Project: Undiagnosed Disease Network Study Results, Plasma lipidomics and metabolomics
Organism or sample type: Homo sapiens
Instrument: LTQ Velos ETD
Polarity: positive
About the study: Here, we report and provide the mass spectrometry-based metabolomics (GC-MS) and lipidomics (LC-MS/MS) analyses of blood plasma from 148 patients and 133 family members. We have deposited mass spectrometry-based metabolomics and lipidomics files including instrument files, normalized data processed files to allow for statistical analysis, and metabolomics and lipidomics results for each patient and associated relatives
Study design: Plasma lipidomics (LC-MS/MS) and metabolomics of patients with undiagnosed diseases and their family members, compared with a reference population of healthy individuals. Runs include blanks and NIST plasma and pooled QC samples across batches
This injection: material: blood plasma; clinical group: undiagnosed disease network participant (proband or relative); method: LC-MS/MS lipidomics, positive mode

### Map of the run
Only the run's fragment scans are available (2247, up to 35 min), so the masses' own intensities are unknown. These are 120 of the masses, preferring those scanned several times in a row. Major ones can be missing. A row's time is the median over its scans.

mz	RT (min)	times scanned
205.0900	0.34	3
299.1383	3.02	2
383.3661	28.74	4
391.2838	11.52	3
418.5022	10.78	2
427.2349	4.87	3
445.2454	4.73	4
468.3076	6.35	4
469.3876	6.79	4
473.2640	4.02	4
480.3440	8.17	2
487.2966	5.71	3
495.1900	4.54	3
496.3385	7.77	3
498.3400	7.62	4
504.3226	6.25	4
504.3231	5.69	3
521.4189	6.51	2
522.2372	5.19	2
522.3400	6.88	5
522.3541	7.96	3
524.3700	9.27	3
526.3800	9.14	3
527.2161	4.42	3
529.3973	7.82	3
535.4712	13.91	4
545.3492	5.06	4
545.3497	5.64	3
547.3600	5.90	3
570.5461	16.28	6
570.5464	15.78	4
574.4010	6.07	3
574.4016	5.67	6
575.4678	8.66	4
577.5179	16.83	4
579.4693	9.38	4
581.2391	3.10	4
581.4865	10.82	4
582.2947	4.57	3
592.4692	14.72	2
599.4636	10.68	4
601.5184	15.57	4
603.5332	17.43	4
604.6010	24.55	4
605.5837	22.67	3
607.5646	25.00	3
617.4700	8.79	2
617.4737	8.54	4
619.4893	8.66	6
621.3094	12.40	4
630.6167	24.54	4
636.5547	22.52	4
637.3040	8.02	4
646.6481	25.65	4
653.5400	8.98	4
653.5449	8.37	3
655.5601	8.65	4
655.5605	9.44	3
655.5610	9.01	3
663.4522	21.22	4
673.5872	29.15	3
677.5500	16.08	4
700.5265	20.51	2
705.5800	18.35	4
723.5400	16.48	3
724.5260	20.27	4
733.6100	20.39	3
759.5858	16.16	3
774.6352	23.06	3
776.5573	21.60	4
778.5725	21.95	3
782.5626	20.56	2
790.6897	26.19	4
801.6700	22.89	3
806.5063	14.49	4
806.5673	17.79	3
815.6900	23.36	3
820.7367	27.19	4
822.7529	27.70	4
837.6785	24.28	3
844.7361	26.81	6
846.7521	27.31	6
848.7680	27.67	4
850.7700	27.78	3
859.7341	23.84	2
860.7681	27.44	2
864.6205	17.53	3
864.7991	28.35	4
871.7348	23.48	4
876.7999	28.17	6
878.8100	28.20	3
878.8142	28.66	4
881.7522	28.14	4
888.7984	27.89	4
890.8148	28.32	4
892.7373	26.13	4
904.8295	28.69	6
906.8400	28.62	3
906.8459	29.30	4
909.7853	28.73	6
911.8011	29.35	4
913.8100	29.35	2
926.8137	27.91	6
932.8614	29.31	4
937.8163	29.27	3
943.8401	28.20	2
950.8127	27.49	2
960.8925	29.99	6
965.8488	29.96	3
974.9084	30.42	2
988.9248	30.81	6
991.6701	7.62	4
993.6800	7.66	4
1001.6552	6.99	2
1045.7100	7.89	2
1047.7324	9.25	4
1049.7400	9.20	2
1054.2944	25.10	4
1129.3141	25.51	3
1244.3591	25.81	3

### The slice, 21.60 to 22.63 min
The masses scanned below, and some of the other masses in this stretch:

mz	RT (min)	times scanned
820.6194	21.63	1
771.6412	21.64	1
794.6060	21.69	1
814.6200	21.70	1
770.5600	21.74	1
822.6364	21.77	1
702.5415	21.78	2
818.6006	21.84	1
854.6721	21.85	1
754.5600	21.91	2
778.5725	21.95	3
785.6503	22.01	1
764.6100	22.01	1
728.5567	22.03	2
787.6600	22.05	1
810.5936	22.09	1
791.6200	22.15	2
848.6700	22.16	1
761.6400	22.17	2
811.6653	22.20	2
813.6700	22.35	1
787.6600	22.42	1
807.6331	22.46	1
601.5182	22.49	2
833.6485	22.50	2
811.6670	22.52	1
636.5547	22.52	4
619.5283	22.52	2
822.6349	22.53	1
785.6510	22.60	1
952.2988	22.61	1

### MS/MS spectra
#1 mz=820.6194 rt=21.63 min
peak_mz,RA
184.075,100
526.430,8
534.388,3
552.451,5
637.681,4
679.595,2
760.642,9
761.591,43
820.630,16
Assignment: Lipid PC O-40:6 (C48H86NO7P, [M+H]+); chains and positions are not fixed.
Fragment ions: 820.630 C48H87NO7P+ (precursor); 184.075 C12H10NO+

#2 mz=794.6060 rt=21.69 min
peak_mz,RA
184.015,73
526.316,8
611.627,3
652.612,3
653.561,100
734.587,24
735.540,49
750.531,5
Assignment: Tentatively the lipid PC 38:3 (C46H86NO8P, [M+H-H2O]+). This scan alone may not settle the call.
Fragment ions: 653.561 C40H78O4P+; 184.015 C7H7NO3P+

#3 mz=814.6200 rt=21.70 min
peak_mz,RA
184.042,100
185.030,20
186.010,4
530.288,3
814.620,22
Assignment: Tentative composition C46H87NO8P+. What was isolated is the M+2 isotope of that ion.

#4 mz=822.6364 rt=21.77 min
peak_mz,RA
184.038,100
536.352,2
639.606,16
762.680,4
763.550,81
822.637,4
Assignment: Tentative composition C48H89NO7P+. This scan alone may not settle the call.

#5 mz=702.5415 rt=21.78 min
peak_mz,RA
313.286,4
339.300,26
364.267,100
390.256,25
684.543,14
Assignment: Tentative composition C39H77NO7P+. This scan alone may not settle the call.

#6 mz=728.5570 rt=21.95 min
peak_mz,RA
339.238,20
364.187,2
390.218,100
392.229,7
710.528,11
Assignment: Tentative composition C41H79NO7P+.
Fragment ions: 390.218 C22H33NO3P+

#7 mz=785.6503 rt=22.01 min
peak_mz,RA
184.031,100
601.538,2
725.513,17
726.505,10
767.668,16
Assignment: Likely the lipid SM 40:2;O2 (C45H89N2O6P, [M+H]+).

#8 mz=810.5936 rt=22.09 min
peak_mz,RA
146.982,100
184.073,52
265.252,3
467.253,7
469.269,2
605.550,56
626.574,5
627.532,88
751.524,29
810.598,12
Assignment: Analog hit: PC 34:1 | [M+Na]+ | delta +28.0313 | +C2H4. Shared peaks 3, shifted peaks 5. Likely C44H86NO8P, observed as [M+Na]+. The scaffold is a hypothesis.
Fragment ions: 810.598 C44H86NNaO8P+ (precursor); 469.269 C23H43NaO6P+; 467.253 C23H41NaO6P+; 146.982 C2H5NaO4P+

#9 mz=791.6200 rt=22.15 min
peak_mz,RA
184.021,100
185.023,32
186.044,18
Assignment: Tentative composition C47H84NO8+.

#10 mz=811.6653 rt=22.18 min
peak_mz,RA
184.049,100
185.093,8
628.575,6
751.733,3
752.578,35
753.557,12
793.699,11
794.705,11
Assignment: Likely the lipid SM 42:3;O2 (C47H91N2O6P, [M+H]+). This scan alone may not settle the call.
Fragment ions: 185.093 C6H18O4P+

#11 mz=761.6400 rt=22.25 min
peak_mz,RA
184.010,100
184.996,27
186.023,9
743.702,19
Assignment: Tentative composition C43H88N2O6P+. What was isolated is the M+2 isotope of that ion.

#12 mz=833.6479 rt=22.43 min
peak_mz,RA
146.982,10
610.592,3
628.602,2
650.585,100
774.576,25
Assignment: C47H91N2NaO6P+; most likely C47H91N2O6P as [M+Na]+. No structure assigned.
Fragment ions: 774.576 C44H82NNaO6P+ (loss of C3H9N); 146.982 C2H5NaO4P+

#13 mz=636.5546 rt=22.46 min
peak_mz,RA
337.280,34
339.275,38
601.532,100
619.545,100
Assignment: Tentative composition C39H74NO5+. Much of the strong signal is not assigned to this ion.

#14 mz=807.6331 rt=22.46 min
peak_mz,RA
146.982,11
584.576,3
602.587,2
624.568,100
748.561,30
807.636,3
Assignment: Tentatively the lipid SM 40:2;O2 (C45H89N2O6P, [M+Na]+).
Fragment ions: 807.636 C45H89N2NaO6P+ (precursor); 748.561 C42H80NNaO6P+ (loss of C3H9N); 624.568 C40H75NNaO2+; 146.982 C2H5NaO4P+

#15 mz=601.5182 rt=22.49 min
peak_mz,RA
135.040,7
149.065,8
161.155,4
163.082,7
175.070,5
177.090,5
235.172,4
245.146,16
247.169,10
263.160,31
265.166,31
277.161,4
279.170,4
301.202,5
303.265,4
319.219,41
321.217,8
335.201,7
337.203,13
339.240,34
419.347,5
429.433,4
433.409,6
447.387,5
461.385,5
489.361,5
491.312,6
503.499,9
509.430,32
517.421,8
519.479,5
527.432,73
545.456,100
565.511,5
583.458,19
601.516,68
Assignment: Tentative composition C39H69O4+. This scan alone may not settle the call. Much of the strong signal is not assigned to this ion.

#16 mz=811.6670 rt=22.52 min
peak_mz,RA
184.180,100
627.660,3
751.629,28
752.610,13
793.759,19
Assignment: Elutes with scan 12, and together they fit one molecule, C47H91N2O6P, as [M+Na]+ there and [M+H]+ here. So this ion is probably C47H92N2O6P+.

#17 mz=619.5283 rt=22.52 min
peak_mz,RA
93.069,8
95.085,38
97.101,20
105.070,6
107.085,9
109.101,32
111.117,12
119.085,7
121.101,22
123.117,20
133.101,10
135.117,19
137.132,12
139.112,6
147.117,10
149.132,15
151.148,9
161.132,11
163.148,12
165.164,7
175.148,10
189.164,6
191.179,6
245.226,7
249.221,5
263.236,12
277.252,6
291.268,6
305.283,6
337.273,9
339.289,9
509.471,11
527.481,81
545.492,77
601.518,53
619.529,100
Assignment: Tentative composition C39H71O5+.
Fragment ions: 619.529 C39H71O5+ (precursor); 601.518 C39H69O4+ (loss of H2O); 545.492 C36H65O3+ (loss of C3H6O2); 527.481 C36H63O2+ (loss of C3H8O3); 509.471 C36H61O+; 339.289 C21H39O3+; 337.273 C21H37O3+; 305.283 C21H37O+; 291.268 C20H35O+; 277.252 C19H33O+; 263.236 C18H31O+; 249.221 C17H29O+; 245.226 C18H29+; 191.179 C14H23+; 189.164 C14H21+; 175.148 C13H19+; 165.164 C12H21+; 163.148 C12H19+; 161.132 C12H17+; 151.148 C11H19+; 149.132 C11H17+; 147.117 C11H15+; 139.112 C9H15O+; 137.132 C10H17+; 135.117 C10H15+; 133.101 C10H13+; 123.117 C9H15+; 121.101 C9H13+; 119.085 C9H11+; 111.117 C8H15+; 109.101 C8H13+; 107.085 C8H11+; 105.070 C8H9+; 97.101 C7H13+; 95.085 C7H11+; 93.069 C7H9+

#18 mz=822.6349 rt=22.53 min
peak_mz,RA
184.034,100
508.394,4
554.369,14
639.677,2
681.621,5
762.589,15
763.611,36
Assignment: Tentative composition C48H89NO7P+. Much of the strong signal is not assigned to this ion.

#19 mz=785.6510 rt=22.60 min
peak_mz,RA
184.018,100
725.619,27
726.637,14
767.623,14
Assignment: The ion is C45H90N2O6P+. This scan alone may not settle the call.

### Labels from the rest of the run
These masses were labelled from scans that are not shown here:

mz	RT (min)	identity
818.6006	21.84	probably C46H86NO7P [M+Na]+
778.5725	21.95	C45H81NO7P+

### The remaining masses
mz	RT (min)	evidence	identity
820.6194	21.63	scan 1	PC O-40:6, C48H86NO7P [M+H]+
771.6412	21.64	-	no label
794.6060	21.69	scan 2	tentatively PC 38:3, C46H86NO8P [M+H-H2O]+
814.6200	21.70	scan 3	perhaps an isotope peak of C46H87NO8P+
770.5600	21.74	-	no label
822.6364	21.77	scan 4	tentatively C48H89NO7P+
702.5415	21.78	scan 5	tentatively C39H77NO7P+
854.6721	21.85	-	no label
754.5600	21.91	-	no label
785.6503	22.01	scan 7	likely SM 40:2;O2, C45H89N2O6P [M+H]+
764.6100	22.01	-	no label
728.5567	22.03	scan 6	tentatively C41H79NO7P+
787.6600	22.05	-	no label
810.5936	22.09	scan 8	probably C44H86NO8P [M+Na]+
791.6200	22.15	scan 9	perhaps an isotope peak of C47H84NO8+
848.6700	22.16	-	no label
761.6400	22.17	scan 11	perhaps an isotope peak of C43H88N2O6P+
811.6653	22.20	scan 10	likely SM 42:3;O2, C47H91N2O6P [M+H]+
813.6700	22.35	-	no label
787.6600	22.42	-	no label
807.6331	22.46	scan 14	tentatively SM 40:2;O2, C45H89N2O6P [M+Na]+
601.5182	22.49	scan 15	tentatively C39H69O4+ (the spectrum may be mixed)
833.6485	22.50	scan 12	probably C47H91N2O6P [M+Na]+
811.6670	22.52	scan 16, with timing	probably [M+H]+ of the molecule that gives 833.6485 (C47H91N2O6P)
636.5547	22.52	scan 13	tentatively C39H74NO5+ (the spectrum may be mixed)
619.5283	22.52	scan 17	tentatively C39H71O5+
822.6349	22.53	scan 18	tentatively C48H89NO7P+ (the spectrum may be mixed)
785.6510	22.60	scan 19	probably C45H90N2O6P+
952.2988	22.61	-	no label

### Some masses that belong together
- At 22.50 min, 2 masses probably come from one molecule, C47H91N2O6P: 833.6485 [M+Na]+ and 811.6670 [M+H]+.